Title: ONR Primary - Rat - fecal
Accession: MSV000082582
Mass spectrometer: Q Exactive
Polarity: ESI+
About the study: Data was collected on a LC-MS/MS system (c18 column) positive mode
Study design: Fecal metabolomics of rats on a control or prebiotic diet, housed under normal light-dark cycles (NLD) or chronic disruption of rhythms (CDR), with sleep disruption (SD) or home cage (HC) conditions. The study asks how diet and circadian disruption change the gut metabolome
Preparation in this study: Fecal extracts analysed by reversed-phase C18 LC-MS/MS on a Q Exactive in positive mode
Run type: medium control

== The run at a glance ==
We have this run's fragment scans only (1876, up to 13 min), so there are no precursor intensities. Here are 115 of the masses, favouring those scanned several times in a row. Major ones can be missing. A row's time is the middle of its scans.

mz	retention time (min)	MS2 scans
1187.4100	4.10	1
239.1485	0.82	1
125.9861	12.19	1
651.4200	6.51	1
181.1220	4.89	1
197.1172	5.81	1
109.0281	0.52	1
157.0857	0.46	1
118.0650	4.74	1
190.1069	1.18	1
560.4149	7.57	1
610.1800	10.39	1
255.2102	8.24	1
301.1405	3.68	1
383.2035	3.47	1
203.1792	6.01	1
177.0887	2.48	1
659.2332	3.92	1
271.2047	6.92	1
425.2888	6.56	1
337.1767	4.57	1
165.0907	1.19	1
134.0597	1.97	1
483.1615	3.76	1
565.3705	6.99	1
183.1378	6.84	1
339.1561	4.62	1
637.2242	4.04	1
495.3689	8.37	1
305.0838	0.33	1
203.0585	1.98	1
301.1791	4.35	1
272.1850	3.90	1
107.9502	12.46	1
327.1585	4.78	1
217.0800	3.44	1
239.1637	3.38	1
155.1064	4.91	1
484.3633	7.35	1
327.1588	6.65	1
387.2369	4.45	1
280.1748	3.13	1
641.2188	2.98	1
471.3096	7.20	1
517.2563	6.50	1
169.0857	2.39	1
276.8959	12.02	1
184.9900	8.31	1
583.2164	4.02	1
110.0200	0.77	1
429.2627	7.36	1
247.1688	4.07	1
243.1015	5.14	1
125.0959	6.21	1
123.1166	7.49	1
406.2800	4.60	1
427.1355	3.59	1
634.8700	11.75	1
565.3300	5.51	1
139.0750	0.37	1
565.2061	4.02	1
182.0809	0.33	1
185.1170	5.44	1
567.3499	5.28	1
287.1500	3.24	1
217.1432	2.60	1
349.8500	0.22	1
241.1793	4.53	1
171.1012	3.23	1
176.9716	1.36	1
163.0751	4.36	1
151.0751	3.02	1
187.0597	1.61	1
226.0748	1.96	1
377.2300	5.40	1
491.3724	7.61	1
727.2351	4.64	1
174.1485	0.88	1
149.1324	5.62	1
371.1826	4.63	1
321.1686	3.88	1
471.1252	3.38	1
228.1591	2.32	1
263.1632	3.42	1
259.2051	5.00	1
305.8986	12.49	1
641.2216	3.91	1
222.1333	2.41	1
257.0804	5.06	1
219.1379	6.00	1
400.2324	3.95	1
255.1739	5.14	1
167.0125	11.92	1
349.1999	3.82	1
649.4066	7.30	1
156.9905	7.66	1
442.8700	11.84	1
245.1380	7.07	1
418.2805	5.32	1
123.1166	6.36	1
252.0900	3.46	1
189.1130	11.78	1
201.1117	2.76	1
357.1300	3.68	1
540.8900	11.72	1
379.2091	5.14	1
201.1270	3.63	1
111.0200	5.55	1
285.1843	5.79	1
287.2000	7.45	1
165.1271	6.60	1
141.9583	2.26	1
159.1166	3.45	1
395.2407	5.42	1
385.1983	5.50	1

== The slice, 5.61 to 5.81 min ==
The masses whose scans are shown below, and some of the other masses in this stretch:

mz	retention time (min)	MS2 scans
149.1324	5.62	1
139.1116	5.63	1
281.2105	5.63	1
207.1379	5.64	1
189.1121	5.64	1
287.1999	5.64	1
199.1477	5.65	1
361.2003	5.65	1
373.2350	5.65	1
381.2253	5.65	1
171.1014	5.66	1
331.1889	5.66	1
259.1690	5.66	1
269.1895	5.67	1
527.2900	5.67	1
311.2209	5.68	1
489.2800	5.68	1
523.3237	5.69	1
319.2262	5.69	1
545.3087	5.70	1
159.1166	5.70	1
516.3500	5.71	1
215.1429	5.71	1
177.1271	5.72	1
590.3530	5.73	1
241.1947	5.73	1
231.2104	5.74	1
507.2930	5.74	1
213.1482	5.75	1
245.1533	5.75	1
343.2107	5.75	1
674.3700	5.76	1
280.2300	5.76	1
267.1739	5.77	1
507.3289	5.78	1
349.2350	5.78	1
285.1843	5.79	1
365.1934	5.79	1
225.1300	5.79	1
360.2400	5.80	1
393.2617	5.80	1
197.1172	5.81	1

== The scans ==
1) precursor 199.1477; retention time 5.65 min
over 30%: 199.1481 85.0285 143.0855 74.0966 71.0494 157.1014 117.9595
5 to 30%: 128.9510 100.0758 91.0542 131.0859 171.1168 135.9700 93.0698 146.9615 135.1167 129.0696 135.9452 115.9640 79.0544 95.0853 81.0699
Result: Ion formula C15H19+; adduct and structure open.

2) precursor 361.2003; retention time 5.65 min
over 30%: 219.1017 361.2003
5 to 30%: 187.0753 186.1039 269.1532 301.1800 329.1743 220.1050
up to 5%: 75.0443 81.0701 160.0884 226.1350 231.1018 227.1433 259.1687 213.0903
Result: Ion formula C21H29O5+; adduct and structure open. Confidence 0.96.
Annotated peaks:
m/z 361.2003 C21H29O5+ (precursor)
m/z 329.1743 C20H25O4+
m/z 301.1800 C19H25O3+
m/z 269.1532 C18H21O2+
m/z 219.1017 C13H15O3+
m/z 187.0753 C12H11O2+
m/z 186.1039 C13H14O+•

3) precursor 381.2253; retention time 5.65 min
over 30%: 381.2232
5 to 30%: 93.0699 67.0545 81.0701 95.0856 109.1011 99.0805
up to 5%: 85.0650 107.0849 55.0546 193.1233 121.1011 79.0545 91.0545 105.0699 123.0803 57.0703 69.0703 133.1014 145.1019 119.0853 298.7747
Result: Formula candidates: C21H33O6+, score 0.16. Low-mass fragments fit 133.1014 C10H13+, 123.0803 C8H11O+, 121.1011 C9H13+, 119.0853 C9H11+, 109.1011 C8H13+, 105.0699 C8H9+, 99.0805 C6H11O+, 95.0856 C7H11+, 93.0699 C7H9+, 91.0545 C7H7+, 85.0650 C5H9O+, 81.0701 C6H9+, 79.0545 C6H7+, 69.0703 C5H9+, 67.0545 C5H7+, 57.0703 C4H9+, 55.0546 C4H7+.

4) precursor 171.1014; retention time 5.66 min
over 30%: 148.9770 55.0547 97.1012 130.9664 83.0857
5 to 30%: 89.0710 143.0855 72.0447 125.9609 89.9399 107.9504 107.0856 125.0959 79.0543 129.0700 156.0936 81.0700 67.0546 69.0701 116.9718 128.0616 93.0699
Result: Ion formula C9H15O3+; adduct and structure open. Another ion of the same compound would help confirm this. Some main peaks are unassigned, so the spectrum may be mixed.

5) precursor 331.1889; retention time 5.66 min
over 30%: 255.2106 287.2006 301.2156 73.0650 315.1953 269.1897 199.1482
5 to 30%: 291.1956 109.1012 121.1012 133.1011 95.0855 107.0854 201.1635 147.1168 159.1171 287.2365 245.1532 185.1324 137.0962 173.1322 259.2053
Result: Ion formula probably C20H27O4+. A better scan would help confirm this. Confidence 0.88.
Ranked candidates for C20H26O4 [M+H]+:
15-Hydroxy-7-oxodehydroabietic acid, CC(C)(O)c1ccc2c(c1)C(=O)CC1C(C)(C(=O)O)CCCC21C 22%
CC(C)C1=CC(=O)C2=C(CCC3C(C)(C(=O)O)CCCC23C)C1=O 7%
C=C1C(=O)C23CCC4C(C)(C(=O)O)CCCC4(C)C2=CCC1(O)C3 5%
CC(CO)c1ccc2c(c1)C(=O)CC1C(C)(C(=O)O)CCCC21C (in silico) 3%
not listed 63%
Annotated peaks:
m/z 287.2006 C19H27O2+
m/z 269.1897 C19H25O+
m/z 259.2053 C18H27O+
m/z 245.1532 C16H21O2+
m/z 201.1635 C15H21+
m/z 199.1482 C15H19+
m/z 185.1324 C14H17+
m/z 173.1322 C13H17+
m/z 159.1171 C12H15+
m/z 147.1168 C11H15+
m/z 137.0962 C9H13O+
m/z 133.1011 C10H13+
m/z 121.1012 C9H13+
m/z 109.1012 C8H13+
m/z 107.0854 C8H11+
m/z 95.0855 C7H11+
m/z 73.0650 C4H9O+

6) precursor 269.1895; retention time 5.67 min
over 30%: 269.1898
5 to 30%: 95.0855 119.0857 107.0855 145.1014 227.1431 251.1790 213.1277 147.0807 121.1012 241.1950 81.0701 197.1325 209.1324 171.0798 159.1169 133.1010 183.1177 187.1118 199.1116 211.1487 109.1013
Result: Ion formula C19H25O+; adduct and structure open. Possibly formed in the source. Confidence 1.00.
Annotated peaks:
m/z 269.1898 C19H25O+ (precursor)
m/z 251.1790 C19H23+
m/z 241.1950 C18H25+
m/z 227.1431 C16H19O+
m/z 213.1277 C15H17O+
m/z 211.1487 C16H19+
m/z 209.1324 C16H17+
m/z 199.1116 C14H15O+
m/z 197.1325 C15H17+
m/z 187.1118 C13H15O+
m/z 183.1177 C14H15+
m/z 171.0798 C12H11O+
m/z 159.1169 C12H15+
m/z 147.0807 C10H11O+
m/z 145.1014 C11H13+
m/z 133.1010 C10H13+
m/z 121.1012 C9H13+
m/z 119.0857 C9H11+
m/z 109.1013 C8H13+
m/z 107.0855 C8H11+
m/z 95.0855 C7H11+
m/z 81.0701 C6H9+

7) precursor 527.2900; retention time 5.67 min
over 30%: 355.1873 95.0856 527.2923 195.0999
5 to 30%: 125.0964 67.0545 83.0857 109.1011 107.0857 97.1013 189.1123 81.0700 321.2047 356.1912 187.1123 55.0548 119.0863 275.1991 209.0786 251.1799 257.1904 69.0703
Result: Low-mass fragments fit 125.0964 C8H13O+, 109.1011 C8H13+, 107.0857 C8H11+, 97.1013 C7H13+, 95.0856 C7H11+, 83.0857 C6H11+, 81.0700 C6H9+, 69.0703 C5H9+, 67.0545 C5H7+.

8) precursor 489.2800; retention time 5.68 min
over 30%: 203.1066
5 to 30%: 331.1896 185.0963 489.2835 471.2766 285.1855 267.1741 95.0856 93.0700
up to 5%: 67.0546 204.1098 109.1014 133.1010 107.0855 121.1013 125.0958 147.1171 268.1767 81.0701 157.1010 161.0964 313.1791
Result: Formula candidates: C23H41N2O9+, score 0.38. Low-mass fragments fit 95.0856 C7H11+, 93.0700 C7H9+.

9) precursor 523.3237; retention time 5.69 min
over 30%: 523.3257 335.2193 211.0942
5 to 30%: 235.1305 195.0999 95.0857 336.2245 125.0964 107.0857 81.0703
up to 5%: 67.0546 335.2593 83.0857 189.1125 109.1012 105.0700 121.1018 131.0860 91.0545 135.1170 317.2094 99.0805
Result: C27H48NaO8+; most likely C27H48O8 as [M+Na]+. No structure assigned. Confidence 0.77.
Annotated peaks:
m/z 523.3257 C27H48NaO8+ (precursor)
m/z 335.2193 C18H32NaO4+
m/z 235.1305 C12H20NaO3+
m/z 211.0942 C9H16NaO4+
m/z 195.0999 C9H16NaO3+
m/z 125.0964 C8H13O+
m/z 107.0857 C8H11+
m/z 95.0857 C7H11+
m/z 81.0703 C6H9+
m/z 67.0546 C5H7+

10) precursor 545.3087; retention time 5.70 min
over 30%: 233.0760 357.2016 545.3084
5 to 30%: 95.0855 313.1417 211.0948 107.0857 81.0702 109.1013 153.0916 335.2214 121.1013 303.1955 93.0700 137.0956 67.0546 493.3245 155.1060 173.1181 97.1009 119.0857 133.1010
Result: Low-mass fragments fit 137.0956 C9H13O+, 133.1010 C10H13+, 121.1013 C9H13+, 119.0857 C9H11+, 109.1013 C8H13+, 107.0857 C8H11+, 97.1009 C7H13+, 95.0855 C7H11+, 93.0700 C7H9+, 81.0702 C6H9+, 67.0546 C5H7+.

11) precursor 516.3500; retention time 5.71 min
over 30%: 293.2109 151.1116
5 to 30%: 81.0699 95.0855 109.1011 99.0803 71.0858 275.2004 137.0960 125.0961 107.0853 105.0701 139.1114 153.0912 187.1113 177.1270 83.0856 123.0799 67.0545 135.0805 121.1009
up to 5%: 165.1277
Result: Ion formula probably C27H50NO8+. Confidence 0.54.
Annotated peaks:
m/z 293.2109 C18H29O3+
m/z 275.2004 C18H27O2+
m/z 187.1113 C13H15O+
m/z 177.1270 C12H17O+
m/z 165.1277 C11H17O+
m/z 153.0912 C9H13O2+
m/z 151.1116 C10H15O+
m/z 139.1114 C9H15O+
m/z 137.0960 C9H13O+
m/z 135.0805 C9H11O+
m/z 125.0961 C8H13O+
m/z 123.0799 C8H11O+
m/z 121.1009 C9H13+
m/z 109.1011 C8H13+
m/z 107.0853 C8H11+
m/z 105.0701 C8H9+
m/z 99.0803 C6H11O+
m/z 95.0855 C7H11+
m/z 83.0856 C6H11+
m/z 81.0699 C6H9+
m/z 71.0858 C5H11+
m/z 67.0545 C5H7+

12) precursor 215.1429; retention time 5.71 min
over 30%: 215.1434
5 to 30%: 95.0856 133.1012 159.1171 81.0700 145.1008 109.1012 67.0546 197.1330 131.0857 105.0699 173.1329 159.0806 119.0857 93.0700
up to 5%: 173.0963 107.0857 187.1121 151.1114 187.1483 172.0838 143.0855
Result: Ion formula C15H19O+; adduct and structure open. Confidence 1.00.
Annotated peaks:
m/z 215.1434 C15H19O+ (precursor)
m/z 197.1330 C15H17+
m/z 187.1483 C14H19+
m/z 187.1121 C13H15O+
m/z 173.1329 C13H17+
m/z 173.0963 C12H13O+
m/z 159.1171 C12H15+
m/z 159.0806 C11H11O+
m/z 151.1114 C10H15O+
m/z 145.1008 C11H13+
m/z 143.0855 C11H11+
m/z 133.1012 C10H13+
m/z 131.0857 C10H11+
m/z 119.0857 C9H11+
m/z 109.1012 C8H13+
m/z 107.0857 C8H11+
m/z 105.0699 C8H9+
m/z 95.0856 C7H11+
m/z 93.0700 C7H9+
m/z 81.0700 C6H9+
m/z 67.0546 C5H7+

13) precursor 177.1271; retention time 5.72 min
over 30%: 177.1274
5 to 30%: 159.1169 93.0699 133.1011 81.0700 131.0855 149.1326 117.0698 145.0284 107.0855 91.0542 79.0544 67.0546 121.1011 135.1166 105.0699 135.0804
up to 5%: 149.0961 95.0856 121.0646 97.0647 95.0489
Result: Ion formula C12H17O+; adduct and structure open. Confidence 1.00.
Annotated peaks:
m/z 177.1274 C12H17O+ (precursor)
m/z 159.1169 C12H15+
m/z 149.1326 C11H17+
m/z 149.0961 C10H13O+
m/z 135.1166 C10H15+
m/z 135.0804 C9H11O+
m/z 133.1011 C10H13+
m/z 131.0855 C10H11+
m/z 121.1011 C9H13+
m/z 121.0646 C8H9O+
m/z 117.0698 C9H9+
m/z 107.0855 C8H11+
m/z 105.0699 C8H9+
m/z 97.0647 C6H9O+
m/z 95.0856 C7H11+
m/z 95.0489 C6H7O+
m/z 93.0699 C7H9+
m/z 91.0542 C7H7+
m/z 81.0700 C6H9+
m/z 79.0544 C6H7+
m/z 67.0546 C5H7+

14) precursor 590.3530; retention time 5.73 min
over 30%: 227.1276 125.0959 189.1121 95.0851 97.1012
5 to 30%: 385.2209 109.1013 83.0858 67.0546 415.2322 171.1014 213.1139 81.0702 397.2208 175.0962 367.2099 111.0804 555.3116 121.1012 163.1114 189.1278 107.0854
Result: Formula candidates: C29H52NO11+, score 0.75. Under C29H52NO11+: fragment formulas: 415.2322 C21H35O8+, 397.2208 C21H33O7+, 385.2209 C20H33O7+, 227.1276 C12H19O4+, 189.1278 C13H17O+, 189.1121 C9H17O4+, 175.0962 C8H15O4+, 171.1014 C9H15O3+, 163.1114 C11H15O+, 125.0959 C8H13O+, 121.1012 C9H13+, 111.0804 C7H11O+, 109.1013 C8H13+, 107.0854 C8H11+, 97.1012 C7H13+, 95.0851 C7H11+, 83.0858 C6H11+, 81.0702 C6H9+, 67.0546 C5H7+.

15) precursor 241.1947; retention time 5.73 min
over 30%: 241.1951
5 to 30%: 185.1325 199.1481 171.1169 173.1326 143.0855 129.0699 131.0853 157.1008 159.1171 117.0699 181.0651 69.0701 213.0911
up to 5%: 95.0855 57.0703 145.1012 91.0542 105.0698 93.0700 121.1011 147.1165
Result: Ion formula C18H25+; adduct and structure open. Confidence 0.99.
Annotated peaks:
m/z 241.1951 C18H25+ (precursor)
m/z 199.1481 C15H19+
m/z 185.1325 C14H17+
m/z 173.1326 C13H17+
m/z 171.1169 C13H15+
m/z 159.1171 C12H15+
m/z 157.1008 C12H13+
m/z 147.1165 C11H15+
m/z 145.1012 C11H13+
m/z 143.0855 C11H11+
m/z 131.0853 C10H11+
m/z 129.0699 C10H9+
m/z 121.1011 C9H13+
m/z 117.0699 C9H9+
m/z 105.0698 C8H9+
m/z 95.0855 C7H11+
m/z 93.0700 C7H9+
m/z 91.0542 C7H7+
m/z 69.0701 C5H9+
m/z 57.0703 C4H9+

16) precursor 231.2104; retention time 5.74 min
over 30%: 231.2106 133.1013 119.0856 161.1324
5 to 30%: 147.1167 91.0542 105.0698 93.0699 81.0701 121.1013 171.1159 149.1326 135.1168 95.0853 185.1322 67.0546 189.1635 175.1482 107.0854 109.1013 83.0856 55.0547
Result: Ion formula C17H27+; adduct and structure open. Confidence 1.00.
Annotated peaks:
m/z 231.2106 C17H27+ (precursor)
m/z 189.1635 C14H21+
m/z 175.1482 C13H19+
m/z 161.1324 C12H17+
m/z 149.1326 C11H17+
m/z 147.1167 C11H15+
m/z 135.1168 C10H15+
m/z 133.1013 C10H13+
m/z 121.1013 C9H13+
m/z 119.0856 C9H11+
m/z 109.1013 C8H13+
m/z 107.0854 C8H11+
m/z 105.0698 C8H9+
m/z 95.0853 C7H11+
m/z 93.0699 C7H9+
m/z 91.0542 C7H7+
m/z 83.0856 C6H11+
m/z 81.0701 C6H9+
m/z 67.0546 C5H7+
m/z 55.0547 C4H7+

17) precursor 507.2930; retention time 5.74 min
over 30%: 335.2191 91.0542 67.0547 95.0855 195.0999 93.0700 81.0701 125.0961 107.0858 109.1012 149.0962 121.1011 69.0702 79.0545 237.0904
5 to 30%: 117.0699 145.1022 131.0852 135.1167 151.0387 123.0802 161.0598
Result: Low-mass fragments fit 149.0962 C10H13O+, 135.1167 C10H15+, 131.0852 C10H11+, 125.0961 C8H13O+, 123.0802 C8H11O+, 121.1011 C9H13+, 117.0699 C9H9+, 109.1012 C8H13+, 107.0858 C8H11+, 95.0855 C7H11+, 93.0700 C7H9+, 91.0542 C7H7+, 81.0701 C6H9+, 79.0545 C6H7+, 69.0702 C5H9+, 67.0547 C5H7+.

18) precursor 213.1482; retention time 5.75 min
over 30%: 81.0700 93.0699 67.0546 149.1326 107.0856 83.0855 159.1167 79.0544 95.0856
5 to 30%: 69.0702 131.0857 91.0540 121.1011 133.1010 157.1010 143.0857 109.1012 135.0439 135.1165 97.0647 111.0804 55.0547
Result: Ion formula C12H21O3+; adduct and structure open. Confidence 1.00.
Annotated peaks:
m/z 159.1167 C12H15+
m/z 149.1326 C11H17+
m/z 143.0857 C11H11+
m/z 135.1165 C10H15+
m/z 133.1010 C10H13+
m/z 131.0857 C10H11+
m/z 121.1011 C9H13+
m/z 111.0804 C7H11O+
m/z 109.1012 C8H13+
m/z 107.0856 C8H11+
m/z 97.0647 C6H9O+
m/z 95.0856 C7H11+
m/z 93.0699 C7H9+
m/z 91.0540 C7H7+
m/z 83.0855 C6H11+
m/z 81.0700 C6H9+
m/z 79.0544 C6H7+
m/z 69.0702 C5H9+
m/z 67.0546 C5H7+
m/z 55.0547 C4H7+

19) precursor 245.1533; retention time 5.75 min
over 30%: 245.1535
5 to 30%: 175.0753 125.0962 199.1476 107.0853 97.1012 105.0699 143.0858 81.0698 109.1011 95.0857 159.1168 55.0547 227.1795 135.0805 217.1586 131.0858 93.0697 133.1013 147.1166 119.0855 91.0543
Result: Ion formula C16H21O2+; adduct and structure open. Confidence 1.00.
Annotated peaks:
m/z 245.1535 C16H21O2+ (precursor)
m/z 217.1586 C15H21O+
m/z 199.1476 C15H19+
m/z 175.0753 C11H11O2+
m/z 159.1168 C12H15+
m/z 147.1166 C11H15+
m/z 143.0858 C11H11+
m/z 135.0805 C9H11O+
m/z 133.1013 C10H13+
m/z 131.0858 C10H11+
m/z 125.0962 C8H13O+
m/z 119.0855 C9H11+
m/z 109.1011 C8H13+
m/z 107.0853 C8H11+
m/z 105.0699 C8H9+
m/z 97.1012 C7H13+
m/z 95.0857 C7H11+
m/z 93.0697 C7H9+
m/z 91.0543 C7H7+
m/z 81.0698 C6H9+
m/z 55.0547 C4H7+

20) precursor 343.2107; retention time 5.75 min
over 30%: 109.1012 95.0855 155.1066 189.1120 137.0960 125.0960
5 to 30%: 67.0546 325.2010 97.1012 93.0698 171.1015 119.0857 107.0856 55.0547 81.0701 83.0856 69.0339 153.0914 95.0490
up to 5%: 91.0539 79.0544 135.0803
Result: Ion formula C18H31O6+; adduct and structure open. Confidence 0.96.
Annotated peaks:
m/z 325.2010 C18H29O5+
m/z 189.1120 C9H17O4+
m/z 171.1015 C9H15O3+
m/z 155.1066 C9H15O2+
m/z 153.0914 C9H13O2+
m/z 137.0960 C9H13O+
m/z 135.0803 C9H11O+
m/z 125.0960 C8H13O+
m/z 119.0857 C9H11+
m/z 109.1012 C8H13+
m/z 107.0856 C8H11+
m/z 97.1012 C7H13+
m/z 95.0855 C7H11+
m/z 95.0490 C6H7O+
m/z 93.0698 C7H9+
m/z 91.0539 C7H7+
m/z 83.0856 C6H11+
m/z 81.0701 C6H9+
m/z 79.0544 C6H7+
m/z 69.0339 C4H5O+
m/z 67.0546 C5H7+
m/z 55.0547 C4H7+

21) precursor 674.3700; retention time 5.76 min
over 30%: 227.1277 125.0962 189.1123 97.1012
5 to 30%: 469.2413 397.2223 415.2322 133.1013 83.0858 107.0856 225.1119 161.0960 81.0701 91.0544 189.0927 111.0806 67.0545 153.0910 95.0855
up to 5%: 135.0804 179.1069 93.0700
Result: Formula candidates: C31H57NNaO13+, score 0.26. Low-mass fragments fit 153.0910 C9H13O2+, 133.1013 C10H13+, 125.0962 C8H13O+, 111.0806 C7H11O+, 107.0856 C8H11+, 97.1012 C7H13+, 95.0855 C7H11+, 91.0544 C7H7+, 83.0858 C6H11+, 81.0701 C6H9+, 67.0545 C5H7+.

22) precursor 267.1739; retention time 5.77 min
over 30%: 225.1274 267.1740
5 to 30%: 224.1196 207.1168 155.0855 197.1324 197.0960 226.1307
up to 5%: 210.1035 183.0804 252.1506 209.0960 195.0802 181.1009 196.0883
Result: Ion formula C19H23O+; adduct and structure open. Confidence 1.00.
Annotated peaks:
m/z 267.1740 C19H23O+ (precursor)
m/z 225.1274 C16H17O+
m/z 224.1196 C16H16O+•
m/z 207.1168 C16H15+
m/z 197.1324 C15H17+
m/z 197.0960 C14H13O+
m/z 183.0804 C13H11O+
m/z 155.0855 C12H11+

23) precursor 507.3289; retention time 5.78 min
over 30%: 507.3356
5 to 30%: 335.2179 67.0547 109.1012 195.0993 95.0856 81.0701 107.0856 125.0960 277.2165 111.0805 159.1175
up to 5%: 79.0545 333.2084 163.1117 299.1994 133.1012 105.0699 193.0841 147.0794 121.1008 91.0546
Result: Low-mass fragments fit 163.1117 C11H15O+, 133.1012 C10H13+, 125.0960 C8H13O+, 121.1008 C9H13+, 111.0805 C7H11O+, 109.1012 C8H13+, 107.0856 C8H11+, 105.0699 C8H9+, 95.0856 C7H11+, 91.0546 C7H7+, 81.0701 C6H9+, 79.0545 C6H7+, 67.0547 C5H7+.

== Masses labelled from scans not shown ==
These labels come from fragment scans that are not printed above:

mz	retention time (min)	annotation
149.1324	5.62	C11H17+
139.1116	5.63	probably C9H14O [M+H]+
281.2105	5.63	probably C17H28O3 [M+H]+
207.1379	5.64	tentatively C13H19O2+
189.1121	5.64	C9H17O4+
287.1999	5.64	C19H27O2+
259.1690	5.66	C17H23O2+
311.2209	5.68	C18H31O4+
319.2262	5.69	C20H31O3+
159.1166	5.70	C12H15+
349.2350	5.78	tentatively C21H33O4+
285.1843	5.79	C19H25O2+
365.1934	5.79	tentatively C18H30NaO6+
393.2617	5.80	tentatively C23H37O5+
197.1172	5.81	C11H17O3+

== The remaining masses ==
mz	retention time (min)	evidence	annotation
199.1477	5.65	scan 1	probably C15H19+
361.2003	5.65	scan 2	C21H29O5+
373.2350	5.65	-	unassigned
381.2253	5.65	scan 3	unassigned
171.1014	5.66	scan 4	probably C9H15O3+ (the spectrum may be mixed)
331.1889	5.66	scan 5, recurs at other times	tentatively C20H27O4+ (perhaps background, or a peak's tail)
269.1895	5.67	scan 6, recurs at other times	C19H25O+ (perhaps background, or a peak's tail)
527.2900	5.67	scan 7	unassigned
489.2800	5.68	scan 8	unassigned
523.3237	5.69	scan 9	probably C27H48O8 [M+Na]+
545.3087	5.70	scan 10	unassigned
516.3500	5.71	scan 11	tentatively C27H50NO8+
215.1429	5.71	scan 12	C15H19O+
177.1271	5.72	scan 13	C12H17O+
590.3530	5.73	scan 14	unassigned
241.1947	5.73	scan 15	C18H25+
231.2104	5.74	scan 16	C17H27+
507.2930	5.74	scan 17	unassigned
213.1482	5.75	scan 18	C12H21O3+
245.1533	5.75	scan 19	C16H21O2+
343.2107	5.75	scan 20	C18H31O6+
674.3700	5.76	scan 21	unassigned
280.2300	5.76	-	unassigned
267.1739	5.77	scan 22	C19H23O+
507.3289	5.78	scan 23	unassigned
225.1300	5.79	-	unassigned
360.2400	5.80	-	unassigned